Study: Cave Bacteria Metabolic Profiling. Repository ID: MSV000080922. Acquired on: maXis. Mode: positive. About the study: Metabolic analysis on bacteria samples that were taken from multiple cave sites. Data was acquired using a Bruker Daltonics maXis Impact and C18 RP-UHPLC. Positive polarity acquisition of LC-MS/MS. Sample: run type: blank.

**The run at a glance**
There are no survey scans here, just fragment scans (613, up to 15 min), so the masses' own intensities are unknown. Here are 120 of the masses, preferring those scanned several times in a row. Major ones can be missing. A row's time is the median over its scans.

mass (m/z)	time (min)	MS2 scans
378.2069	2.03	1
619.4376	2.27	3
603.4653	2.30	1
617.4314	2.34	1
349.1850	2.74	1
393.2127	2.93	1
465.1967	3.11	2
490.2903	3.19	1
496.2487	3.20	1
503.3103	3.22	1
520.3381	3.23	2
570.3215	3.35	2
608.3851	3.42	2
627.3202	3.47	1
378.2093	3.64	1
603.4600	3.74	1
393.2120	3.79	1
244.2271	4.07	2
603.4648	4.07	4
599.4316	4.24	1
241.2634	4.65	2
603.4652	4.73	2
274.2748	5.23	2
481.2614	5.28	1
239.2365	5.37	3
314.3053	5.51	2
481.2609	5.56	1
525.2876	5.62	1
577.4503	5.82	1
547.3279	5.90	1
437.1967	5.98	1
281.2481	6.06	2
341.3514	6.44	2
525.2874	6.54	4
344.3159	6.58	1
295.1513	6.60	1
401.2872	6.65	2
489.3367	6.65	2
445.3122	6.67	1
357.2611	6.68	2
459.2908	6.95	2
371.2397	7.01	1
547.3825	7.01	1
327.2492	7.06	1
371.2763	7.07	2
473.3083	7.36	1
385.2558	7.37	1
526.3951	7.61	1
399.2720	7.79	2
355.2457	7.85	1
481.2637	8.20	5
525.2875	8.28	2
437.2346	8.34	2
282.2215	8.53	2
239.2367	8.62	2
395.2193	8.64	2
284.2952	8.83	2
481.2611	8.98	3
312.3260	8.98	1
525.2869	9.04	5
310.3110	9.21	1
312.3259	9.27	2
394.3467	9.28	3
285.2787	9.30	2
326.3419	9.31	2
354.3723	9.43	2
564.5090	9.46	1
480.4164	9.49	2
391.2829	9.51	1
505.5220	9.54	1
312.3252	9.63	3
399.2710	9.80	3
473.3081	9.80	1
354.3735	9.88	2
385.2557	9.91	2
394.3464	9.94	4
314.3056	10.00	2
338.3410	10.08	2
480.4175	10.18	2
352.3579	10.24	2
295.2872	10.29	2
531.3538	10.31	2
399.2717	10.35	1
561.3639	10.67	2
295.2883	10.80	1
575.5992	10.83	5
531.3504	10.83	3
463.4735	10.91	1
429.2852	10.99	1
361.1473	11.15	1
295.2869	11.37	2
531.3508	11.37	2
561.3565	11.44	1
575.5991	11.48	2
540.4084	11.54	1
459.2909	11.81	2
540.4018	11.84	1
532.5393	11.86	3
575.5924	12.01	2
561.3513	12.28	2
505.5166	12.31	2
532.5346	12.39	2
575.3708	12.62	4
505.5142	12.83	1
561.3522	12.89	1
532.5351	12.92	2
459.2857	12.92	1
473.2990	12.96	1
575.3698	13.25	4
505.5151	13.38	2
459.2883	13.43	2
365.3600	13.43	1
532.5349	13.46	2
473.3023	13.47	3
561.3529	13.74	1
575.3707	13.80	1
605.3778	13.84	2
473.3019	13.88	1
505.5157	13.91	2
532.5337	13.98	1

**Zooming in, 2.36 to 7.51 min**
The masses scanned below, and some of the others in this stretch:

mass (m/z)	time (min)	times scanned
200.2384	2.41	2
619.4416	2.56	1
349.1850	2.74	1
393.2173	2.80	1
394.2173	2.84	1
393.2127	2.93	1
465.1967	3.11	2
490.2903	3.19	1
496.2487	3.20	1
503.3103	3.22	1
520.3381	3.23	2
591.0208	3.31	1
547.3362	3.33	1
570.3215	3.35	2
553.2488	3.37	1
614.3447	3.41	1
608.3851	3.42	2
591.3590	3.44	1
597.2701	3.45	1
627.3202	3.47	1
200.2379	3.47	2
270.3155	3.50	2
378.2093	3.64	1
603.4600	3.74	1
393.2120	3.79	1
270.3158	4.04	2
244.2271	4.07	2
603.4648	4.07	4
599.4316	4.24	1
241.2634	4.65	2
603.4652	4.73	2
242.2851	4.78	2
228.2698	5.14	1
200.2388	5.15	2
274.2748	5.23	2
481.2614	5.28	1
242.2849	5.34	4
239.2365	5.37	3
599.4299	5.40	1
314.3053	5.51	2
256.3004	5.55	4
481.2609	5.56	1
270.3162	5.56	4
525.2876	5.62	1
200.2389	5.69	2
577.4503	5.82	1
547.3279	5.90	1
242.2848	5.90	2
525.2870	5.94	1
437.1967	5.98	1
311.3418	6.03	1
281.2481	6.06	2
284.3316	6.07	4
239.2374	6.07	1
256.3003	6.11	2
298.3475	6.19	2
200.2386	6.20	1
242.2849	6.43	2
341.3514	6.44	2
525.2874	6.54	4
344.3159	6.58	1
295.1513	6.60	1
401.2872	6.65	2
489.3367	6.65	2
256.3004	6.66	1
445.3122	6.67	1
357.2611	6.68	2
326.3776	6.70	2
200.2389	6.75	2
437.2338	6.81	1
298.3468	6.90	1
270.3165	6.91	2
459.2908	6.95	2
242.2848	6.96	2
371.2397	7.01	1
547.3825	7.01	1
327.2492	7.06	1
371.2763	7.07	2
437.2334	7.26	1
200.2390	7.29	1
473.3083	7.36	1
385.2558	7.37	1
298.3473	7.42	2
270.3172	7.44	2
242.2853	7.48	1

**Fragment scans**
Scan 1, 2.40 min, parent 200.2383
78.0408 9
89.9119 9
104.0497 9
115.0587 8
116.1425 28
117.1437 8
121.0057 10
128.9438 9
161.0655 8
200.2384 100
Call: Fragments with one fitting formula: 116.1425 C7H18N+. Formula: undetermined. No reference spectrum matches.

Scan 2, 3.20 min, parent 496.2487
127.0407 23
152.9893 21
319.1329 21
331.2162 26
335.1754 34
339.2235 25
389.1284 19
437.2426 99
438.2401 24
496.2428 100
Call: Candidate ion formulas, none certain: C23H40NNaO7P+, score 0.11. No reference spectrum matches.

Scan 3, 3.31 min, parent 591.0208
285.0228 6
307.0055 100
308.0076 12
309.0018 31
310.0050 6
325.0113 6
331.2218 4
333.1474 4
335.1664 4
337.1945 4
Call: Ion formula C20H18Cl2N8NaO4S2+; adduct and structure open. Confidence 0.97. Class: Benzene and substituted derivatives.

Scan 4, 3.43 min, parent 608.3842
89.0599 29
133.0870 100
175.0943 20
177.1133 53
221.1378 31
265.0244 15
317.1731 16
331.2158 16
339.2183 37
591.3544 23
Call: C26H54O14, seen as [M+NH4]+; assigned to HO-PEG13-OH, OCCOCCOCCOCCOCCOCCOCCOCCOCCOCCOCCOCCOCCO. Confidence 1.00. Class: Organooxygen compounds.
Assigned peaks:
- 591.3544 C26H55O14+
- 317.1731 C19H25O4+
- 221.1378 C10H21O5+
- 177.1133 C8H17O4+
- 133.0870 C6H13O3+
- 89.0599 C4H9O2+
Chance of each structure for C26H54O14 [M+NH4]+:
- 1.00 HO-PEG13-OH, OCCOCCOCCOCCOCCOCCOCCOCCOCCOCCOCCOCCOCCO
- 0.00 none of these

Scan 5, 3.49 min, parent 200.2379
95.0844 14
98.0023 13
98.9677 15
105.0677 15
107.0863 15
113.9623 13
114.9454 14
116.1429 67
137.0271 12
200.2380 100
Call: Tentative composition C13H30N+. This scan alone may not settle the call.

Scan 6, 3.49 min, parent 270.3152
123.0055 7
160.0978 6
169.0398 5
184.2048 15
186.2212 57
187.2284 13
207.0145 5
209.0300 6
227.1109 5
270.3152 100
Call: Tentative composition C18H40N+. Confidence 0.87. Class: Organonitrogen compounds.
Assigned peaks:
- 270.3152 precursor
- 186.2212 C12H28N+
- 184.2048 C12H26N+

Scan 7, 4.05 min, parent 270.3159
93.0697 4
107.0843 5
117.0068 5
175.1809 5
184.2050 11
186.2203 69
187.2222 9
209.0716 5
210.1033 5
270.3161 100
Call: Ion formula C18H40N+; adduct and structure open. Confidence 0.96. Class: Organonitrogen compounds.
Assigned peaks:
- 270.3161 precursor
- 186.2203 C12H28N+
- 184.2050 C12H26N+

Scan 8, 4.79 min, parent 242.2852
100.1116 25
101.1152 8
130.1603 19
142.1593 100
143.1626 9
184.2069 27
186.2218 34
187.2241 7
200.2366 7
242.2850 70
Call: C16H36N, seen as [M]+; assigned to Tetrabutylammonium, CCCC[N+](CCCC)(CCCC)CCCC. Confidence 0.92. Class: Organonitrogen compounds.
Assigned peaks:
- 242.2850 precursor
- 186.2218 C12H28N+
- 184.2069 C12H26N+
- 142.1593 C9H20N+
- 130.1603 C8H20N+
- 100.1116 C6H14N+
Chance of each structure for C16H36N [M]+:
- 0.92 Tetrabutylammonium, CCCC[N+](CCCC)(CCCC)CCCC
- 0.08 none of these

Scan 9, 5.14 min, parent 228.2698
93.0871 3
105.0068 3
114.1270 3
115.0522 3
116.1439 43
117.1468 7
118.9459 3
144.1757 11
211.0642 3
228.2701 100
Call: Tentative composition C15H34N+. Confidence 0.57. Class: Organonitrogen compounds.
Assigned peaks:
- 228.2701 precursor
- 144.1757 C9H22N+
- 116.1439 C7H18N+
- 114.1270 C7H16N+

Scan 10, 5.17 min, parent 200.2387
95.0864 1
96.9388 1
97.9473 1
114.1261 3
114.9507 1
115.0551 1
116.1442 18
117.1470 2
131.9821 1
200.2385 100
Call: Fragments with one fitting formula: 116.1442 C7H18N+. Candidate ion formulas, none certain: C13H30N+, score 0.14. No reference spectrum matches.

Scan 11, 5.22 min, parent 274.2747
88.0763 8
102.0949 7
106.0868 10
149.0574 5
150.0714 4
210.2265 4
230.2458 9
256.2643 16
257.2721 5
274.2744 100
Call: Tentative composition C16H36NO2+.

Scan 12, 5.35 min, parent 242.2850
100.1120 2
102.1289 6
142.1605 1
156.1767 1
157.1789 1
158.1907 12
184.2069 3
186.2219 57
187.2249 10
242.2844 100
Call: Ion formula C16H36N+; adduct and structure open. Confidence 1.00. Class: Organonitrogen compounds.
Assigned peaks:
- 242.2844 precursor
- 186.2219 C12H28N+
- 184.2069 C12H26N+
- 158.1907 C10H24N+
- 102.1289 C6H16N+
Chance of each structure for C16H36N [M]+:
- 0.18 dibutyl-ethyl-hexylazanium, CCCCCC[N+](CC)(CCCC)CCCC
- 0.82 none of these

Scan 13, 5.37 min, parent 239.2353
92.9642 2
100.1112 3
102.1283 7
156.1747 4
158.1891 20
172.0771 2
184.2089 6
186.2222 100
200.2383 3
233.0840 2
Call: Formula: undetermined. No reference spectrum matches.

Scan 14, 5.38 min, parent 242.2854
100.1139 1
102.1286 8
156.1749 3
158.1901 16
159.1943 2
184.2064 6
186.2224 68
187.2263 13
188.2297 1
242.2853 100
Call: Ion formula C16H36N+; adduct and structure open. Confidence 1.00. Class: Organonitrogen compounds.
Assigned peaks:
- 242.2853 precursor
- 186.2224 C12H28N+
- 184.2064 C12H26N+
- 158.1901 C10H24N+
- 156.1749 C10H22N+
- 102.1286 C6H16N+

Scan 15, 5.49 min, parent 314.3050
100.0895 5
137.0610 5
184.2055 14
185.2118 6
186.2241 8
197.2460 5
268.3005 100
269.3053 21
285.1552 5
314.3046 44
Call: Ion C19H40NO2+, likely [M+H]+ of C19H39NO2; structure open. Confidence 0.79. Class: Carboxylic acids and derivatives.
Assigned peaks:
- 314.3046 precursor
- 268.3005 C18H38N+
- 184.2055 C12H26N+
Chance of each structure for C19H39NO2 [M+H]+:
- 0.38 3-methyl-2-(tetradecylamino)butanoic acid, CCCCCCCCCCCCCCNC(C(=O)O)C(C)C
- 0.05 2-(hexadecylamino)propanoic acid, CCCCCCCCCCCCCCCCNC(C)C(=O)O
- 0.57 none of these

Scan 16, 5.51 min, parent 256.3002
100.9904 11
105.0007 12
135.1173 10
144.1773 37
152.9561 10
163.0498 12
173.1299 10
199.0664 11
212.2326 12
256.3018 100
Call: Tentative composition C17H38N+. This scan alone may not settle the call. Much of the strong signal is not assigned to this ion.

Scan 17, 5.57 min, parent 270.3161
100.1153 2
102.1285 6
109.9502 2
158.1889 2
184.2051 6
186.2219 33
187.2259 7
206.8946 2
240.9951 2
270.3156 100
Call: Tentative composition C18H40N+. Confidence 0.90. Class: Organonitrogen compounds.
Assigned peaks:
- 270.3156 precursor
- 186.2219 C12H28N+
- 184.2051 C12H26N+
- 158.1889 C10H24N+
- 102.1285 C6H16N+

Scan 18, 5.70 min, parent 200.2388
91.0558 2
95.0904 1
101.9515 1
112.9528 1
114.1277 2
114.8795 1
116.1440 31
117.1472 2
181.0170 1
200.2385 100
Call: Ion formula C13H30N+; adduct and structure open. Confidence 0.91. Class: Organonitrogen compounds. This scan alone may not settle the call.
Assigned peaks:
- 116.1440 C7H18N+
- 114.1277 C7H16N+

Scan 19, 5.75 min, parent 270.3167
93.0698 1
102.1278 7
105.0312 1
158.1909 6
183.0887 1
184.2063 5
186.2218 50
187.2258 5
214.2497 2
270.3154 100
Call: Ion formula C18H40N+; adduct and structure open. Confidence 1.00. Class: Organonitrogen compounds.
Assigned peaks:
- 270.3154 precursor
- 186.2218 C12H28N+
- 184.2063 C12H26N+
- 158.1909 C10H24N+
- 102.1278 C6H16N+

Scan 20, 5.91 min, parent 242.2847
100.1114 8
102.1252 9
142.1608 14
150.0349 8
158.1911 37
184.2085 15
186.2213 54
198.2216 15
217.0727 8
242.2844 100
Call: Ion formula C16H36N+; adduct and structure open.

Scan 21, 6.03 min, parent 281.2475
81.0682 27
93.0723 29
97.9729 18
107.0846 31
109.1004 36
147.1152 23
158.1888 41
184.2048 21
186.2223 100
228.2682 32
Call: Tentative composition C18H33O2+. Much of the strong signal is not assigned to this ion.

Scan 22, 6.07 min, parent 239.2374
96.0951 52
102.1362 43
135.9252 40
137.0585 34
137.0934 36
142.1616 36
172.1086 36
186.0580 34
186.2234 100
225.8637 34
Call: Tentative composition C16H31O+. Much of the strong signal is not assigned to this ion.

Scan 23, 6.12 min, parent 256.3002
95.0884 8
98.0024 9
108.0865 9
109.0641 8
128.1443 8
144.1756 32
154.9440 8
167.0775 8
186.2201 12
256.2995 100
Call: Tentative composition C17H38N+.

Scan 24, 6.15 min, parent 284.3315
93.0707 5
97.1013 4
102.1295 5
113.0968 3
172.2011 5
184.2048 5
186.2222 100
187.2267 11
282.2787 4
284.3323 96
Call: Tentative composition C19H42N+. Confidence 0.77.
Assigned peaks:
- 284.3323 precursor
- 186.2222 C12H28N+
- 184.2048 C12H26N+
- 102.1295 C6H16N+

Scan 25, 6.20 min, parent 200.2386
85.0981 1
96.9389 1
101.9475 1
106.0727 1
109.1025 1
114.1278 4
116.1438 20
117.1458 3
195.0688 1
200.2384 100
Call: Fragments with one fitting formula: 116.1438 C7H18N+, 114.1278 C7H16N+. Candidate ion formulas, none certain: C13H30N+, score 0.12. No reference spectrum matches.

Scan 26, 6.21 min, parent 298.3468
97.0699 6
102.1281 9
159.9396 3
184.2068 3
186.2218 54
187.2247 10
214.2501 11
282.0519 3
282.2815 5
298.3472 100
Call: Ion formula C20H44N+; adduct and structure open. Confidence 0.90. Class: Organonitrogen compounds.
Assigned peaks:
- 298.3472 precursor
- 186.2218 C12H28N+
- 184.2068 C12H26N+
- 102.1281 C6H16N+

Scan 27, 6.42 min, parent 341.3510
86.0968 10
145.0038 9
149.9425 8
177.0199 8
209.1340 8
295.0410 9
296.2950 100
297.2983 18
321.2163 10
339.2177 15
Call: Ion C21H45N2O+, likely [M+H]+ of C21H44N2O; structure open. This scan alone may not settle the call. Confidence 0.82.
Assigned peaks:
- 296.2950 C19H38NO+
- 86.0968 C5H12N+

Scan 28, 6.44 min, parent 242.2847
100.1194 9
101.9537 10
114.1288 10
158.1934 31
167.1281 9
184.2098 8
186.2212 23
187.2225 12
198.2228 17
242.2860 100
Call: Tentative composition C16H36N+.

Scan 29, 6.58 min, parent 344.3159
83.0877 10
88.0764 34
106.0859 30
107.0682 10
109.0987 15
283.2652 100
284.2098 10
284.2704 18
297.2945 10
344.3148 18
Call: Tentative composition C20H42NO3+. Confidence 0.86.
Assigned peaks:
- 344.3148 precursor
- 283.2652 C18H35O2+
- 106.0859 C4H12NO2+
- 88.0764 C4H10NO+
Chance of each structure:
- 0.38 N,N-bis(2-hydroxyethyl)hexadecanamide, CCCCCCCCCCCCCCCC(=O)N(CCO)CCO as [M+H]+
- 0.05 methyl 18-oxononadecanoate, COC(=O)CCCCCCCCCCCCCCCCC(C)=O as [M+NH4]+
- 0.57 none of these

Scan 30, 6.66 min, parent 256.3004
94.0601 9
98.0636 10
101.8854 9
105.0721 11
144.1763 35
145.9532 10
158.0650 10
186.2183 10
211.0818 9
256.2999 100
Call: Tentative composition C17H38N+.

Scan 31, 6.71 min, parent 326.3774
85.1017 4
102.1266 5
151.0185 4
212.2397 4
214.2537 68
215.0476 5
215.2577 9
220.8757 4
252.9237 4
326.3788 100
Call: Tentative composition C22H48N+. Confidence 0.85. Class: Organonitrogen compounds.
Assigned peaks:
- 326.3788 precursor
- 214.2537 C14H32N+
- 212.2397 C14H30N+
- 102.1266 C6H16N+
- 85.1017 C6H13+

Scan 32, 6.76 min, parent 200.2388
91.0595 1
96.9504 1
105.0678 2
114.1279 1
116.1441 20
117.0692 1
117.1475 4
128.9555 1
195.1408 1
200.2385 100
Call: Fragments with one fitting formula: 116.1441 C7H18N+, 114.1279 C7H16N+. Formula: undetermined. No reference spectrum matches.

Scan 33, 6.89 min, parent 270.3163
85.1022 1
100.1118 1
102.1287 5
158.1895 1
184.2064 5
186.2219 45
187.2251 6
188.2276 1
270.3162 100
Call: Ion formula C18H40N+; adduct and structure open. Confidence 1.00. Class: Organonitrogen compounds.
Assigned peaks:
- 270.3162 precursor
- 186.2219 C12H28N+
- 184.2064 C12H26N+
- 102.1287 C6H16N+

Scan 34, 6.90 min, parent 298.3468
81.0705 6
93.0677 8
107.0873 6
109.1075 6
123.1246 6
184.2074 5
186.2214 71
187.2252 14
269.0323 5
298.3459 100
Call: Tentative composition C20H44N+. Confidence 0.86. Class: Organonitrogen compounds.
Assigned peaks:
- 298.3459 precursor
- 186.2214 C12H28N+
- 184.2074 C12H26N+

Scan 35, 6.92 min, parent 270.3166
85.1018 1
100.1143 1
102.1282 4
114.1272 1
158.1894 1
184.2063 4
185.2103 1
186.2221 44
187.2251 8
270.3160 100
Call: Ion formula C18H40N+; adduct and structure open. Confidence 1.00. Class: Organonitrogen compounds.
Assigned peaks:
- 270.3160 precursor
- 186.2221 C12H28N+
- 184.2063 C12H26N+
- 102.1282 C6H16N+

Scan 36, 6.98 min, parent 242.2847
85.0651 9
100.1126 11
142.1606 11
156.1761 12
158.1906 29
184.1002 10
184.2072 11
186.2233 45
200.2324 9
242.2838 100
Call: Tentative composition C16H36N+.

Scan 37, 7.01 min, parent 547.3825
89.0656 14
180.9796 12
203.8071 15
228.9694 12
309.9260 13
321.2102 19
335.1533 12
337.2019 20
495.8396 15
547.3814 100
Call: Tentative composition C27H56NaO9+. This ion alone may not settle the call. Much of the strong signal is not assigned to this ion.

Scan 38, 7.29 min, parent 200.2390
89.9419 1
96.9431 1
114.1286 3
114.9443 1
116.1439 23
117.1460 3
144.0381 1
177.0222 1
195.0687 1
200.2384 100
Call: Fragments with one fitting formula: 116.1439 C7H18N+, 114.1286 C7H16N+. Candidate ion formulas, none certain: C13H30N+, score 0.12. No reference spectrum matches.

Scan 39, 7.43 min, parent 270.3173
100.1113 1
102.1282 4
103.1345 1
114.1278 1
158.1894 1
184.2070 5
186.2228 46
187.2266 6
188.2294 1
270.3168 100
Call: Ion formula C18H40N+; adduct and structure open. Confidence 1.00. Class: Organonitrogen compounds.
Assigned peaks:
- 270.3168 precursor
- 186.2228 C12H28N+
- 184.2070 C12H26N+
- 102.1282 C6H16N+

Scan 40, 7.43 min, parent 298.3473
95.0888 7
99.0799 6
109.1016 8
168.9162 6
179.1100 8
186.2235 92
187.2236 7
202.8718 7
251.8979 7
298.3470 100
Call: Tentative composition C20H44N+. Confidence 0.85. Class: Organonitrogen compounds.
Assigned peaks:
- 298.3470 precursor
- 186.2235 C12H28N+

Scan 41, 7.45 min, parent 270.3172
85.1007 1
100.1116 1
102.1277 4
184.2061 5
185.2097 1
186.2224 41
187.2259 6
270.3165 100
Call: Ion formula C18H40N+; adduct and structure open. Confidence 1.00. Class: Organonitrogen compounds.
Assigned peaks:
- 270.3165 precursor
- 186.2224 C12H28N+
- 184.2061 C12H26N+
- 102.1277 C6H16N+

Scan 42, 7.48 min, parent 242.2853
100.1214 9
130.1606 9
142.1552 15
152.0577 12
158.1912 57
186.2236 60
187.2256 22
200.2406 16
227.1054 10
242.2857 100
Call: Tentative composition C16H36N+.

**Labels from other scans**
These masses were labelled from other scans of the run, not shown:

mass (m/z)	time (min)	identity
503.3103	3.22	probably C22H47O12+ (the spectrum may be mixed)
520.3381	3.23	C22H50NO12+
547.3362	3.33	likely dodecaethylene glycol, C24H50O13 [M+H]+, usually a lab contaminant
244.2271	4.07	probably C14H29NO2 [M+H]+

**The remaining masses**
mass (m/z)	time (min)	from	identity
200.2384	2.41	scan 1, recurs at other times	no label (perhaps background, or a peak's tail)
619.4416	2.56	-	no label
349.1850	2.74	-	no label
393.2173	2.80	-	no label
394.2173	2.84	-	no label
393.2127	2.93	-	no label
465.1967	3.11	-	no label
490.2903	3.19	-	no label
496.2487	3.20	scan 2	no label
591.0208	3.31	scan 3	C20H18Cl2N8NaO4S2+
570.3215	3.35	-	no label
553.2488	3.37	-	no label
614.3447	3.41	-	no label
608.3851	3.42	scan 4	HO-PEG13-OH, C26H54O14 [M+NH4]+, usually a lab contaminant
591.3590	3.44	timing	probably [M+H]+ of the molecule that gives 608.3851 (HO-PEG13-OH), usually a lab contaminant
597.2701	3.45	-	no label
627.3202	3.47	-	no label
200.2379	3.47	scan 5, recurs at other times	tentatively C13H30N+ (perhaps background, or a peak's tail)
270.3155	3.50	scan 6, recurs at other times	tentatively C18H40N+ (perhaps background, or a peak's tail)
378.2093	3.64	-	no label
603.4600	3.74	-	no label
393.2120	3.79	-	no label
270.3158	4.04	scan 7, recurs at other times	C18H40N+ (perhaps background, or a peak's tail)
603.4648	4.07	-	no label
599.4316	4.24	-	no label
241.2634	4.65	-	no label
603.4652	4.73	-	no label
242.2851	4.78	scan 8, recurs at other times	Tetrabutylammonium, C16H36N [M]+, usually a lab contaminant (perhaps background, or a peak's tail)
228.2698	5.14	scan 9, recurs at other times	tentatively C15H34N+ (perhaps background, or a peak's tail)
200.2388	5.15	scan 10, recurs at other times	no label (perhaps background, or a peak's tail)
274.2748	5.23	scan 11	tentatively C16H36NO2+
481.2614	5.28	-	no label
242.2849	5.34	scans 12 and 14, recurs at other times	C16H36N+ (perhaps background, or a peak's tail)
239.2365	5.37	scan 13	no label
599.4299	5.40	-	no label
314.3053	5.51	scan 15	probably C19H39NO2 [M+H]+
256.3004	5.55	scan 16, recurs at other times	tentatively C17H38N+ (the spectrum may be mixed) (perhaps background, or a peak's tail)
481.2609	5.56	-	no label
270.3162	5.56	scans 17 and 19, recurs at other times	tentatively C18H40N+ (perhaps background, or a peak's tail)
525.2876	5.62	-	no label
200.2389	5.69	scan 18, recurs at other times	probably C13H30N+ (perhaps background, or a peak's tail)
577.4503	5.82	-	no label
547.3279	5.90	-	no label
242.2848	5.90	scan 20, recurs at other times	probably C16H36N+ (perhaps background, or a peak's tail)
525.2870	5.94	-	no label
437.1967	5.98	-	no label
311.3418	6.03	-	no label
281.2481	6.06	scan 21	tentatively C18H33O2+ (the spectrum may be mixed)
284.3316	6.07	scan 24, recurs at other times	tentatively C19H42N+ (perhaps background, or a peak's tail)
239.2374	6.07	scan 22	tentatively C16H31O+ (the spectrum may be mixed)
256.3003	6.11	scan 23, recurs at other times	tentatively C17H38N+ (perhaps background, or a peak's tail)
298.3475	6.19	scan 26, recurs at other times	C20H44N+ (perhaps background, or a peak's tail)
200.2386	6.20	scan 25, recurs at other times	no label (perhaps background, or a peak's tail)
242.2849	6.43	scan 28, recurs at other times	tentatively C16H36N+ (perhaps background, or a peak's tail)
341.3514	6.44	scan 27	probably C21H44N2O [M+H]+
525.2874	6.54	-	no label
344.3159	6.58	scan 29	tentatively C20H42NO3+
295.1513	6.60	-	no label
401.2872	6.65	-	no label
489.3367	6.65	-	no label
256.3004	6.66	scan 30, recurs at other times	tentatively C17H38N+ (perhaps background, or a peak's tail)
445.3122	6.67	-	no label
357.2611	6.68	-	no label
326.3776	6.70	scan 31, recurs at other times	tentatively C22H48N+ (perhaps background, or a peak's tail)
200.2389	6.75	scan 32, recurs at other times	no label (perhaps background, or a peak's tail)
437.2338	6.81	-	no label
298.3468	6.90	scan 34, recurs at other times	tentatively C20H44N+ (perhaps background, or a peak's tail)
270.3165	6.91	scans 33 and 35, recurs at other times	C18H40N+ (perhaps background, or a peak's tail)
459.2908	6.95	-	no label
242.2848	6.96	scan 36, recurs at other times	tentatively C16H36N+ (perhaps background, or a peak's tail)
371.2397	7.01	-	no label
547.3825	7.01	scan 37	tentatively C27H56NaO9+ (the spectrum may be mixed)
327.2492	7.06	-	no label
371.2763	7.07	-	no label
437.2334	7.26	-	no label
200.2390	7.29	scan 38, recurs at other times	no label (perhaps background, or a peak's tail)
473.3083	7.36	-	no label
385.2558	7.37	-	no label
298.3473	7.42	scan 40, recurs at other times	tentatively C20H44N+ (perhaps background, or a peak's tail)
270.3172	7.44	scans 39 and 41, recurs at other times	C18H40N+ (perhaps background, or a peak's tail)
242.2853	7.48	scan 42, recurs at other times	tentatively C16H36N+ (perhaps background, or a peak's tail)

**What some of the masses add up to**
- At 3.42 min, 2 masses probably come from one molecule, HO-PEG13-OH (C26H54O14), usually a lab contaminant: 608.3851 [M+NH4]+ and 591.3590 [M+H]+.